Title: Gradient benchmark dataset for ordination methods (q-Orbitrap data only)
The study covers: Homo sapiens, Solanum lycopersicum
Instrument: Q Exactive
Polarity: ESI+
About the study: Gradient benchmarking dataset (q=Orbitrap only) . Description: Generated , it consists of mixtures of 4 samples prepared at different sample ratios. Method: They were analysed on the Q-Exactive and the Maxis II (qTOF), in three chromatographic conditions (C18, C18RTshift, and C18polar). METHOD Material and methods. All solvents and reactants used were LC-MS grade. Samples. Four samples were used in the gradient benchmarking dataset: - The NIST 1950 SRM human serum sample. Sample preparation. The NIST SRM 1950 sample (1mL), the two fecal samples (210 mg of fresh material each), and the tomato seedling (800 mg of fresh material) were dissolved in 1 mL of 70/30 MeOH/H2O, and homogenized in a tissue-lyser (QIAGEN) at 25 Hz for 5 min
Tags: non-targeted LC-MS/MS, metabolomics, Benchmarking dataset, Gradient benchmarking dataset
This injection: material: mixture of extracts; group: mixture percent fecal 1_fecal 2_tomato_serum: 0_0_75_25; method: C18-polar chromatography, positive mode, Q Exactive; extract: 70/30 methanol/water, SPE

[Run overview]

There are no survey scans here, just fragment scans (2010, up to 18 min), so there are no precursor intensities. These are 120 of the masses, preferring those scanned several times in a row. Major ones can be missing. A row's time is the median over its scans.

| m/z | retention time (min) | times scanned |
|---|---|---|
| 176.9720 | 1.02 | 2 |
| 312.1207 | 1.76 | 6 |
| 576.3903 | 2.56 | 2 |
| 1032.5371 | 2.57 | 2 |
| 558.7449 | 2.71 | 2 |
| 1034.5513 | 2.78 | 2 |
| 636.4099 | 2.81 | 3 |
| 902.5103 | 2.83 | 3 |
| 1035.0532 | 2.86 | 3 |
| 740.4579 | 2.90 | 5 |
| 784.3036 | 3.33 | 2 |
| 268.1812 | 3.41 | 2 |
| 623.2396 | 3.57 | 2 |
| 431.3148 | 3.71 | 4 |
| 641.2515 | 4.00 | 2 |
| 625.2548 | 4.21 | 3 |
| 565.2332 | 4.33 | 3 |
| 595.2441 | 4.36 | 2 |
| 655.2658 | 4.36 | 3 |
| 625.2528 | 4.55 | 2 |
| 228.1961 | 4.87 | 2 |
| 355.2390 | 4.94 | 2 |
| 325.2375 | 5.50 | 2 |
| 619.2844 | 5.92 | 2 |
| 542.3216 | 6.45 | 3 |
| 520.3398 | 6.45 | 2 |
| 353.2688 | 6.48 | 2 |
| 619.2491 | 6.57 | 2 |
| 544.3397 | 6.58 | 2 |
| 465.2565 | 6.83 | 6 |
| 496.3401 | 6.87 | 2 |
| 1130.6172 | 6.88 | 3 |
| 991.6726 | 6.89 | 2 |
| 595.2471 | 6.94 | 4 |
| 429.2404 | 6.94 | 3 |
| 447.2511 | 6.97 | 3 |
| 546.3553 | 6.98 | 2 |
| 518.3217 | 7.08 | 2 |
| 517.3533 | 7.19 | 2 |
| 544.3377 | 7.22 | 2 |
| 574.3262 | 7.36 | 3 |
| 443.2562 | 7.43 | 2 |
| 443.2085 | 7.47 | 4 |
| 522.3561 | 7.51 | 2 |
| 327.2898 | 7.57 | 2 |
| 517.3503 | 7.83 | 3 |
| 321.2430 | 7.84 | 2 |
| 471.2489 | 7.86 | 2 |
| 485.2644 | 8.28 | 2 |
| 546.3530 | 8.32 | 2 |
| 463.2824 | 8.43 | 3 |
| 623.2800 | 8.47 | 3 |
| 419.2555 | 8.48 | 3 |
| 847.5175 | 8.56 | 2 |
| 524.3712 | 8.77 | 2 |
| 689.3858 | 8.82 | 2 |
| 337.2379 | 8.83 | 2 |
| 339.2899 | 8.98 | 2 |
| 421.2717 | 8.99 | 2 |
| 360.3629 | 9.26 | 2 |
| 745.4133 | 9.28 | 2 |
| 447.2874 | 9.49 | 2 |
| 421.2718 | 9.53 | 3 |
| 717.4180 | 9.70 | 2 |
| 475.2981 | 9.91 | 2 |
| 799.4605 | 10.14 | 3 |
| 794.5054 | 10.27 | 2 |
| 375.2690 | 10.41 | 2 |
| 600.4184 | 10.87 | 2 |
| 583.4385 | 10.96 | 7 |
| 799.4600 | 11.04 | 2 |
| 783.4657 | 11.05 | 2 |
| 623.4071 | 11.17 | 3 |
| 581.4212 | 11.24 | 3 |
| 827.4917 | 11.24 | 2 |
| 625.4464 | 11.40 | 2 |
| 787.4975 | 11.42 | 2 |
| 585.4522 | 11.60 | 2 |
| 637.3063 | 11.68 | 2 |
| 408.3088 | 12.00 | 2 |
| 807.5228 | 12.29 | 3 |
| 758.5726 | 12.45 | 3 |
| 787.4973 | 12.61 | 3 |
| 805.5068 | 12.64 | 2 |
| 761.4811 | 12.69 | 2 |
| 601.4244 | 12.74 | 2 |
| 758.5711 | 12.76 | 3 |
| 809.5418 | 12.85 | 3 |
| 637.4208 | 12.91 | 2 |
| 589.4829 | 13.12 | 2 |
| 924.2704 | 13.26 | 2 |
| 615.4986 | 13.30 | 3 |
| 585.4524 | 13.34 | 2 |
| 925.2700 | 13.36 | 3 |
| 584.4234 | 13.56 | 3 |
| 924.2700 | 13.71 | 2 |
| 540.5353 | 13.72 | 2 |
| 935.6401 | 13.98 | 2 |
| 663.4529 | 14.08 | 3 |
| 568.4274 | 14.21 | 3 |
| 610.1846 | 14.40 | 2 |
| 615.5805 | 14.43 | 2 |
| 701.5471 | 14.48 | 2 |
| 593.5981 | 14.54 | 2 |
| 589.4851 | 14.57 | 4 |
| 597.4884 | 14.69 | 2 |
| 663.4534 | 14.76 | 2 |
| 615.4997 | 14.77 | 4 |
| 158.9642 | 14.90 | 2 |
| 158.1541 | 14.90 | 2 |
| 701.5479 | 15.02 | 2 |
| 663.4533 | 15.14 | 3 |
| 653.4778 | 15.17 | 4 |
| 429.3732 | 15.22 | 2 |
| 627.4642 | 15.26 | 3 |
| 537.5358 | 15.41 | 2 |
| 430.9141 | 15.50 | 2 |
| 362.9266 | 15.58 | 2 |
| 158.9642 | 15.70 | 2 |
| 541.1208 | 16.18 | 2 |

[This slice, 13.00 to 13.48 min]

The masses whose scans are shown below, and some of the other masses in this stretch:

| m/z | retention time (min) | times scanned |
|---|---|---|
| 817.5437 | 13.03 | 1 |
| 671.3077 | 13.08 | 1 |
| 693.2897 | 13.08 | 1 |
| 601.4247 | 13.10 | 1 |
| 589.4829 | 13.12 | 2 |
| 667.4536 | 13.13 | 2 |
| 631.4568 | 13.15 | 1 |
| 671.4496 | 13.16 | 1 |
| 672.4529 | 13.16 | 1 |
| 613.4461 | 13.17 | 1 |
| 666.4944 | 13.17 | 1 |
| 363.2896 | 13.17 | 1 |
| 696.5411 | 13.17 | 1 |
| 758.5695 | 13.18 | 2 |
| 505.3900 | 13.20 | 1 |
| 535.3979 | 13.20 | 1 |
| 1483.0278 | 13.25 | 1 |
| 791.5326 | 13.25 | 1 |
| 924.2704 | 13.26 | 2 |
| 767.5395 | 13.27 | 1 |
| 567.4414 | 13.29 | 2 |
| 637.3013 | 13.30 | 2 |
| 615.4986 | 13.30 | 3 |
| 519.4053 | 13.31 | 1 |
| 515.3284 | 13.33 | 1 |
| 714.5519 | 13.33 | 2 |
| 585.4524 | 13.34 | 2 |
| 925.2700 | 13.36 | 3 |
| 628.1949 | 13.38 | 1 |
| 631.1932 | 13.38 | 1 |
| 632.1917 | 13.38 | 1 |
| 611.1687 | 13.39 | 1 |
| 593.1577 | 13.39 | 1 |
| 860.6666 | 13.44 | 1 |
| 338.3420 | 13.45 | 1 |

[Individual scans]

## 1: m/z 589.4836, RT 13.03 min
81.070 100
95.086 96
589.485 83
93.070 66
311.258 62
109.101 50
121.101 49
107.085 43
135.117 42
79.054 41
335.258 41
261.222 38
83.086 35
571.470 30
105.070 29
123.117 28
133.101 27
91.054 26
The ion is C37H65O5+. Likely class: Glycerolipids.
Peaks:
m/z 589.485 C37H65O5+ (precursor)
m/z 335.258 C21H35O3+
m/z 311.258 C19H35O3+
m/z 261.222 C18H29O+
m/z 135.117 C10H15+
m/z 133.101 C10H13+
m/z 123.117 C9H15+
m/z 109.101 C8H13+
m/z 107.085 C8H11+
m/z 105.070 C8H9+
m/z 95.086 C7H11+
m/z 93.070 C7H9+
m/z 91.054 C7H7+
m/z 83.086 C6H11+
m/z 81.070 C6H9+
m/z 79.054 C6H7+

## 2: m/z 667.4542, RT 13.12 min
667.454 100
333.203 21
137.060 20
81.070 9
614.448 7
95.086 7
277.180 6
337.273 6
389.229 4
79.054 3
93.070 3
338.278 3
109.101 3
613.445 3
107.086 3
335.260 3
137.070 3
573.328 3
Low-mass fragments fit 137.060 C8H9O2+, 109.101 C8H13+, 107.086 C8H11+, 95.086 C7H11+, 93.070 C7H9+, 81.070 C6H9+, 79.054 C6H7+. No formula scored well. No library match.

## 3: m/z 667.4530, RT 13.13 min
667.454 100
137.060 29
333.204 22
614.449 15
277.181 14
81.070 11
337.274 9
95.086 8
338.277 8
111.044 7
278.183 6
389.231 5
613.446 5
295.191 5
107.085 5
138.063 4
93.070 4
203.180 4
Low-mass fragments fit 137.060 C8H9O2+, 111.044 C6H7O2+, 107.085 C8H11+, 95.086 C7H11+, 93.070 C7H9+, 81.070 C6H9+. No formula scored well. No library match.

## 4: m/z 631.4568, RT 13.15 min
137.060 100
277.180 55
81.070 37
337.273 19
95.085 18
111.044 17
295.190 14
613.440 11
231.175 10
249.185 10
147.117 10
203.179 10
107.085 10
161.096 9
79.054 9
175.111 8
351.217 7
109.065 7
Ion C38H63O7+, likely [M+H]+ of C38H62O7; structure open.
Peaks:
m/z 351.217 C20H31O5+
m/z 337.273 C21H37O3+
m/z 295.190 C17H27O4+
m/z 277.180 C17H25O3+
m/z 249.185 C16H25O2+
m/z 231.175 C16H23O+
m/z 203.179 C15H23+
m/z 175.111 C12H15O+
m/z 161.096 C11H13O+
m/z 147.117 C11H15+
m/z 137.060 C8H9O2+
m/z 111.044 C6H7O2+
m/z 109.065 C7H9O+
m/z 107.085 C8H11+
m/z 95.085 C7H11+
m/z 81.070 C6H9+
m/z 79.054 C6H7+

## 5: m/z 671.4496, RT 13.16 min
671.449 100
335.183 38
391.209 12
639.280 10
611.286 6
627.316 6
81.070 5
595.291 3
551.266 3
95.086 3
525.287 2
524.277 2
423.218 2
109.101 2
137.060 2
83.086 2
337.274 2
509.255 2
Tentative composition C38H64NaO8+.
Peaks:
m/z 671.449 C38H64NaO8+ (precursor)
m/z 391.209 C20H32NaO6+
m/z 337.274 C21H37O3+
m/z 335.183 C17H28NaO5+
m/z 137.060 C8H9O2+
m/z 109.101 C8H13+
m/z 95.086 C7H11+
m/z 83.086 C6H11+
m/z 81.070 C6H9+

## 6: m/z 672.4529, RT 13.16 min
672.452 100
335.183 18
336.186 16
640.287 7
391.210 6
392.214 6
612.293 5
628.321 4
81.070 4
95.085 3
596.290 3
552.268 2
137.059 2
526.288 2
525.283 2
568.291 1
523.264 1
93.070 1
Tentative composition C38H64NaO8+. The selected precursor is its M+1 isotope peak.

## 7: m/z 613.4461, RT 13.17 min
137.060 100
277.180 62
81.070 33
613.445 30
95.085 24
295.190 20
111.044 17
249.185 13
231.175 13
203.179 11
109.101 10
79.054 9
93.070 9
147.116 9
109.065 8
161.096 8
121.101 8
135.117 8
Elutes with scan 4, and the two masses fit one molecule, C38H62O7, as [M+H]+ there and [M+H-H2O]+ here. The ion is then C38H61O6+.
Peaks:
m/z 613.445 C38H61O6+ (precursor)
m/z 295.190 C17H27O4+
m/z 277.180 C17H25O3+
m/z 249.185 C16H25O2+
m/z 231.175 C16H23O+
m/z 203.179 C15H23+
m/z 161.096 C11H13O+
m/z 147.116 C11H15+
m/z 137.060 C8H9O2+
m/z 135.117 C10H15+
m/z 111.044 C6H7O2+
m/z 109.101 C8H13+
m/z 109.065 C7H9O+
m/z 95.085 C7H11+
m/z 93.070 C7H9+
m/z 81.070 C6H9+
m/z 79.054 C6H7+

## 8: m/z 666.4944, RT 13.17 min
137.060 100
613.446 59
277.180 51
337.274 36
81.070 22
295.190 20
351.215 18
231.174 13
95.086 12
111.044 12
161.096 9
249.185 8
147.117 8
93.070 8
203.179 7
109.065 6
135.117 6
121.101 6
Ion C38H68NO8+, likely [M+NH4]+ of C38H64O8; structure open.
Peaks:
m/z 613.446 C38H61O6+ (2 H2O + NH3 lost)
m/z 337.274 C21H37O3+
m/z 295.190 C17H27O4+
m/z 277.180 C17H25O3+
m/z 249.185 C16H25O2+
m/z 231.174 C16H23O+
m/z 203.179 C15H23+
m/z 161.096 C11H13O+
m/z 147.117 C11H15+
m/z 137.060 C8H9O2+
m/z 135.117 C10H15+
m/z 111.044 C6H7O2+
m/z 109.065 C7H9O+
m/z 95.086 C7H11+
m/z 93.070 C7H9+
m/z 81.070 C6H9+

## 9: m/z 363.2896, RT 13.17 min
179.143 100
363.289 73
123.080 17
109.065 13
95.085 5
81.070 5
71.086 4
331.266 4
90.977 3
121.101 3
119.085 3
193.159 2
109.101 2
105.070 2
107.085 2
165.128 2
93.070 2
The ion is C23H39O3+. Likely class: Fatty Acyls.
Peaks:
m/z 363.289 C23H39O3+ (precursor)
m/z 179.143 C12H19O+ (C11H20O2 lost)
m/z 123.080 C8H11O+
m/z 109.065 C7H9O+
m/z 95.085 C7H11+
m/z 81.070 C6H9+

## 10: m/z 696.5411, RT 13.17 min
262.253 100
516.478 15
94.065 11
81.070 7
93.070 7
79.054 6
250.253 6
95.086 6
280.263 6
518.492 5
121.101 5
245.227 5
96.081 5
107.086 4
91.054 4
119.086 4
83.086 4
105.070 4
Ion C40H74NO8+, likely [M+H]+ of C40H73NO8; structure open. Likely class: Sphingolipids.
Peaks:
m/z 518.492 C34H64NO2+ (C6H10O6 lost)
m/z 516.478 C34H62NO2+ (C6H12O6 lost)
m/z 280.263 C18H34NO+
m/z 262.253 C18H32N+
m/z 250.253 C17H32N+
m/z 245.227 C18H29+
m/z 119.086 C9H11+
m/z 107.086 C8H11+
m/z 96.081 C6H10N+
m/z 95.086 C7H11+
m/z 94.065 C6H8N+
m/z 93.070 C7H9+
m/z 91.054 C7H7+
m/z 81.070 C6H9+
m/z 79.054 C6H7+

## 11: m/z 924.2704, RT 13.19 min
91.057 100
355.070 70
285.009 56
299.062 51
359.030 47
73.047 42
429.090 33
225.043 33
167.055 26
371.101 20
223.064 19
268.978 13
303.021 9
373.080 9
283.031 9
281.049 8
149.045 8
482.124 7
Likely siloxane background ion.

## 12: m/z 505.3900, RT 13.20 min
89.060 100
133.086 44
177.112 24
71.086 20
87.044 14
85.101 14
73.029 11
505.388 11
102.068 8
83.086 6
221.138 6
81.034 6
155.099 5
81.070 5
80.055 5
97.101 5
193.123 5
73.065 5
Low-mass fragments fit 133.086 C6H13O3+, 89.060 C4H9O2+, 87.044 C4H7O2+, 85.101 C6H13+, 83.086 C6H11+, 81.070 C6H9+, 81.034 C5H5O+, 73.029 C3H5O2+, 71.086 C5H11+. No formula scored well. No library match.

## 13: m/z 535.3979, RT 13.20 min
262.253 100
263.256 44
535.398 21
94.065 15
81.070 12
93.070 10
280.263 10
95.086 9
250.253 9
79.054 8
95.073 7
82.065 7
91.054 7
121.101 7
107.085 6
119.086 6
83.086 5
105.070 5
Low-mass fragments fit 119.086 C9H11+, 107.085 C8H11+, 105.070 C8H9+, 95.086 C7H11+, 94.065 C6H8N+, 93.070 C7H9+, 91.054 C7H7+, 83.086 C6H11+, 82.065 C5H8N+, 81.070 C6H9+, 79.054 C6H7+. No formula scored well. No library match.

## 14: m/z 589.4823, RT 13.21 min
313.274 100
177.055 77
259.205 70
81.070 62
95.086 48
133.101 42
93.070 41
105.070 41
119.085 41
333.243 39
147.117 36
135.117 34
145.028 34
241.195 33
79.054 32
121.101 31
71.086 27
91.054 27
Ion C37H65O5+, likely [M+H]+ of C37H64O5; structure open. Likely class: Glycerolipids. This scan alone may not settle the call.
Peaks:
m/z 333.243 C21H33O3+
m/z 313.274 C19H37O3+
m/z 259.205 C18H27O+
m/z 241.195 C18H25+
m/z 177.055 C10H9O3+
m/z 147.117 C11H15+
m/z 145.028 C9H5O2+
m/z 135.117 C10H15+
m/z 133.101 C10H13+
m/z 119.085 C9H11+
m/z 105.070 C8H9+
m/z 95.086 C7H11+
m/z 93.070 C7H9+
m/z 91.054 C7H7+
m/z 81.070 C6H9+
m/z 79.054 C6H7+
m/z 71.086 C5H11+

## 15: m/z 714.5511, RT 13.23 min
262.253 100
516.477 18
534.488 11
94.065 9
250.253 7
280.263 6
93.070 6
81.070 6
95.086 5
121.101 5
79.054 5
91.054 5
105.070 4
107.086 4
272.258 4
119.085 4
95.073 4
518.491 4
Ion C40H76NO9+, likely [M+H]+ of C40H75NO9; structure open. Likely class: Sphingolipids.
Peaks:
m/z 534.488 C34H64NO3+ (C6H12O6 lost)
m/z 516.477 C34H62NO2+ (C6H14O7 lost)
m/z 280.263 C18H34NO+
m/z 272.258 C16H34NO2+
m/z 262.253 C18H32N+
m/z 250.253 C17H32N+
m/z 119.085 C9H11+
m/z 107.086 C8H11+
m/z 105.070 C8H9+
m/z 95.086 C7H11+
m/z 94.065 C6H8N+
m/z 93.070 C7H9+
m/z 91.054 C7H7+
m/z 81.070 C6H9+
m/z 79.054 C6H7+

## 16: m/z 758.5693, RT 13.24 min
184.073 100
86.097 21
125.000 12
Lipid: PC 34:2 (C42H80NO8P, [M+H]+).
Peaks:
m/z 184.073 C5H15NO4P+
m/z 125.000 C2H6O4P+
m/z 86.097 C5H12N+

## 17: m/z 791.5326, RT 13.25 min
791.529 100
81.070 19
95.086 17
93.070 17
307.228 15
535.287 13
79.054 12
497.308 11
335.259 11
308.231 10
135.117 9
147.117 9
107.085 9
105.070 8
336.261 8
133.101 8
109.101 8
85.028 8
Low-mass fragments fit 147.117 C11H15+, 135.117 C10H15+, 133.101 C10H13+, 109.101 C8H13+, 107.085 C8H11+, 105.070 C8H9+, 95.086 C7H11+, 93.070 C7H9+, 85.028 C4H5O2+, 81.070 C6H9+, 79.054 C6H7+. No formula scored well. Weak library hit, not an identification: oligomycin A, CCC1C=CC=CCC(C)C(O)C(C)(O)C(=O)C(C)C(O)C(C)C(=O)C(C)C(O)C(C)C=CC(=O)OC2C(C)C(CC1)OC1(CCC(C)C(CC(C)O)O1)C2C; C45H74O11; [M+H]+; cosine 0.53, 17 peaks.

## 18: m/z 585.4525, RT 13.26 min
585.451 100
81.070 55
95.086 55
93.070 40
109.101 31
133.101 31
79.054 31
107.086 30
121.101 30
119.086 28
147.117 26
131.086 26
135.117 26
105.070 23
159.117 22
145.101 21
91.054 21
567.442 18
Tentative composition C37H61O5+.
Peaks:
m/z 585.451 C37H61O5+ (precursor)
m/z 567.442 C37H59O4+ (H2O lost)
m/z 159.117 C12H15+
m/z 147.117 C11H15+
m/z 145.101 C11H13+
m/z 135.117 C10H15+
m/z 133.101 C10H13+
m/z 131.086 C10H11+
m/z 119.086 C9H11+
m/z 109.101 C8H13+
m/z 107.086 C8H11+
m/z 105.070 C8H9+
m/z 95.086 C7H11+
m/z 93.070 C7H9+
m/z 91.054 C7H7+
m/z 81.070 C6H9+
m/z 79.054 C6H7+

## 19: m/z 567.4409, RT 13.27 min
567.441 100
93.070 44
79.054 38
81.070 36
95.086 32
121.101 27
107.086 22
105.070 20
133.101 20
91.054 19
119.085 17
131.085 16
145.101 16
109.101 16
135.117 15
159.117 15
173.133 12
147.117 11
The ion is C37H59O4+.
Peaks:
m/z 567.441 C37H59O4+ (precursor)
m/z 173.133 C13H17+
m/z 159.117 C12H15+
m/z 147.117 C11H15+
m/z 145.101 C11H13+
m/z 135.117 C10H15+
m/z 133.101 C10H13+
m/z 131.085 C10H11+
m/z 119.085 C9H11+
m/z 109.101 C8H13+
m/z 107.086 C8H11+
m/z 105.070 C8H9+
m/z 95.086 C7H11+
m/z 93.070 C7H9+
m/z 91.054 C7H7+
m/z 81.070 C6H9+
m/z 79.054 C6H7+

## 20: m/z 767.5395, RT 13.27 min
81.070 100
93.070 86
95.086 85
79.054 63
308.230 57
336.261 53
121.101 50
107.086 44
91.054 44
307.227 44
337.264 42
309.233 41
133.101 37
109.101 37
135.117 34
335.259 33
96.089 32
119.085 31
Low-mass fragments fit 135.117 C10H15+, 133.101 C10H13+, 119.085 C9H11+, 109.101 C8H13+, 107.086 C8H11+, 95.086 C7H11+, 93.070 C7H9+, 91.054 C7H7+, 81.070 C6H9+, 79.054 C6H7+. No formula scored well. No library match.

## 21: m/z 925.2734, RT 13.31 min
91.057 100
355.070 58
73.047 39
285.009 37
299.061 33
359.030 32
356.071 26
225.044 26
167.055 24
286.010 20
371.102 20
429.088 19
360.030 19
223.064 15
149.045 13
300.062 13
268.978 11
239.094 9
Likely siloxane background ion.

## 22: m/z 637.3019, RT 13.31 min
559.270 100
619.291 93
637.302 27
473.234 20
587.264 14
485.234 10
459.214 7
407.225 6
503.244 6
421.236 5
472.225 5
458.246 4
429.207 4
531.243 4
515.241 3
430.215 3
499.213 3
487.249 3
Ion C37H41N4O6+, likely [M+H]+ of C37H40N4O6; structure open. Likely class: Tetrapyrroles and derivatives.
Peaks:
m/z 637.302 C37H41N4O6+ (precursor)
m/z 619.291 C37H39N4O5+ (H2O lost)
m/z 587.264 C36H35N4O4+
m/z 559.270 C35H35N4O3+ (C2H6O3 lost)

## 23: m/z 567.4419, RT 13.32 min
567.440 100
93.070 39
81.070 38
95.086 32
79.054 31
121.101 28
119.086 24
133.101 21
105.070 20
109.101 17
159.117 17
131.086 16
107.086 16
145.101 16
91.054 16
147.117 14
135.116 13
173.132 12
Tentative composition C37H59O4+.
Peaks:
m/z 567.440 C37H59O4+ (precursor)
m/z 173.132 C13H17+
m/z 159.117 C12H15+
m/z 147.117 C11H15+
m/z 145.101 C11H13+
m/z 135.116 C10H15+
m/z 133.101 C10H13+
m/z 131.086 C10H11+
m/z 119.086 C9H11+
m/z 109.101 C8H13+
m/z 107.086 C8H11+
m/z 105.070 C8H9+
m/z 95.086 C7H11+
m/z 93.070 C7H9+
m/z 91.054 C7H7+
m/z 81.070 C6H9+
m/z 79.054 C6H7+

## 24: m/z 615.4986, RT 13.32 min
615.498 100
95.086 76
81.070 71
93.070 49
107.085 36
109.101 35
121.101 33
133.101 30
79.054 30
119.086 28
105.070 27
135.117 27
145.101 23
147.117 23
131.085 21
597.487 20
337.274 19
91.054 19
The ion is C39H67O5+. Likely class: Glycerolipids.
Peaks:
m/z 615.498 C39H67O5+ (precursor)
m/z 597.487 C39H65O4+ (H2O lost)
m/z 337.274 C21H37O3+
m/z 147.117 C11H15+
m/z 145.101 C11H13+
m/z 135.117 C10H15+
m/z 133.101 C10H13+
m/z 131.085 C10H11+
m/z 119.086 C9H11+
m/z 109.101 C8H13+
m/z 107.085 C8H11+
m/z 105.070 C8H9+
m/z 95.086 C7H11+
m/z 93.070 C7H9+
m/z 91.054 C7H7+
m/z 81.070 C6H9+
m/z 79.054 C6H7+

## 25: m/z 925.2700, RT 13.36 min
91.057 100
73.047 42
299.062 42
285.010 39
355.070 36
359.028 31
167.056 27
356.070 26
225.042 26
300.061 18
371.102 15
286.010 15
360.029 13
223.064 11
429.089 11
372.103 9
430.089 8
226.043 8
Likely siloxane background ion.

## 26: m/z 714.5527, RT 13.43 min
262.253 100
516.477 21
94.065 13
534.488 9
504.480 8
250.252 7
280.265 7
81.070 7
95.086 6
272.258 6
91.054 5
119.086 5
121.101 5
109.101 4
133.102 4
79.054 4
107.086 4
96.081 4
Ion C40H76NO9+, likely [M+H]+ of C40H75NO9; structure open. Likely class: Sphingolipids.
Peaks:
m/z 534.488 C34H64NO3+ (C6H12O6 lost)
m/z 516.477 C34H62NO2+ (C6H14O7 lost)
m/z 272.258 C16H34NO2+
m/z 262.253 C18H32N+
m/z 250.252 C17H32N+
m/z 133.102 C10H13+
m/z 119.086 C9H11+
m/z 109.101 C8H13+
m/z 95.086 C7H11+
m/z 94.065 C6H8N+
m/z 91.054 C7H7+
m/z 81.070 C6H9+

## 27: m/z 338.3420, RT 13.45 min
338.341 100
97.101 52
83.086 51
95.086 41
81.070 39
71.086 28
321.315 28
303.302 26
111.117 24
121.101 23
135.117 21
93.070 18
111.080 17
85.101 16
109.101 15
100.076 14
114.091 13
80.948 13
Ion C22H44NO+, likely [M+H]+ of C22H43NO; structure open. Likely class: Fatty Acyls.
Peaks:
m/z 338.341 C22H44NO+ (precursor)
m/z 321.315 C22H41O+ (NH3 lost)
m/z 135.117 C10H15+
m/z 114.091 C6H12NO+
m/z 111.117 C8H15+
m/z 111.080 C7H11O+
m/z 109.101 C8H13+
m/z 100.076 C5H10NO+
m/z 97.101 C7H13+
m/z 95.086 C7H11+
m/z 93.070 C7H9+
m/z 85.101 C6H13+
m/z 83.086 C6H11+
m/z 81.070 C6H9+
m/z 71.086 C5H11+

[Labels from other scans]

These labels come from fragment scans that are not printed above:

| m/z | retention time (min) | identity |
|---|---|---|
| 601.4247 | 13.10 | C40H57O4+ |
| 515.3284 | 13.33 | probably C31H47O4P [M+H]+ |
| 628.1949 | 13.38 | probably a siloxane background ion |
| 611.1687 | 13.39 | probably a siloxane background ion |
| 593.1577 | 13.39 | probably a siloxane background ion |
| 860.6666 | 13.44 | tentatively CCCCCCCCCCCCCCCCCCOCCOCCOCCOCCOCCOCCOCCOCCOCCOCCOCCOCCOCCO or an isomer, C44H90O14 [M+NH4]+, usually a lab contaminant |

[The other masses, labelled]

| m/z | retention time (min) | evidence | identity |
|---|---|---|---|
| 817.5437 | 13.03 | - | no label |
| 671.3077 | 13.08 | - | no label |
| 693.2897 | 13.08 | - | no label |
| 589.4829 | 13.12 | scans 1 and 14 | probably C37H64O5 [M+H]+ |
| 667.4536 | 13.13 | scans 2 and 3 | no label |
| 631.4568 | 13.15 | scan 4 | probably C38H62O7 [M+H]+ |
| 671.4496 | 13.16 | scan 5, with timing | probably [M+Na]+ of the molecule that gives 666.4944 (C38H64O8) |
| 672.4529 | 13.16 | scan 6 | perhaps an isotope peak of C38H64NaO8+ |
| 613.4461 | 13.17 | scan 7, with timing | probably [M+H-H2O]+ of the molecule that gives 631.4568 (C38H62O7) |
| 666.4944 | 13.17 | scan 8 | probably C38H64O8 [M+NH4]+ |
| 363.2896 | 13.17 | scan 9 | C23H39O3+ |
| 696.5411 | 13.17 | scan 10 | probably C40H73NO8 [M+H]+ |
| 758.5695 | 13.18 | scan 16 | PC 34:2, C42H80NO8P [M+H]+ |
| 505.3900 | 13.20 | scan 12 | no label |
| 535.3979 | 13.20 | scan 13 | no label |
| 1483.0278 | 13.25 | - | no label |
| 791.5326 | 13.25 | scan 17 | no label |
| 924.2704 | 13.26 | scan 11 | probably a siloxane background ion |
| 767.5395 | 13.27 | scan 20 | no label |
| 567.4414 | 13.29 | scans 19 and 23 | C37H59O4+ |
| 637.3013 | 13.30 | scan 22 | probably C37H40N4O6 [M+H]+ |
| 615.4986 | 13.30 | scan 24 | C39H67O5+ |
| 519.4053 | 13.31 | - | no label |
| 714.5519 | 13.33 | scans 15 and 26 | probably C40H75NO9 [M+H]+ |
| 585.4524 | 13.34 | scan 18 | tentatively C37H61O5+ |
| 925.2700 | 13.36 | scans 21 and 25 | probably a siloxane background ion |
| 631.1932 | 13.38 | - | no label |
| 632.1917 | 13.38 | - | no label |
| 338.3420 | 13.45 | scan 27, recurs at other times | probably C22H43NO [M+H]+ (perhaps background, or a peak's tail) |

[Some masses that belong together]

- At 13.15 min, 2 masses probably come from one molecule, C38H62O7: 631.4568 [M+H]+ and 613.4461 [M+H-H2O]+.
- At 13.17 min, 2 masses probably come from one molecule, C38H64O8: 666.4944 [M+NH4]+ and 671.4496 [M+Na]+.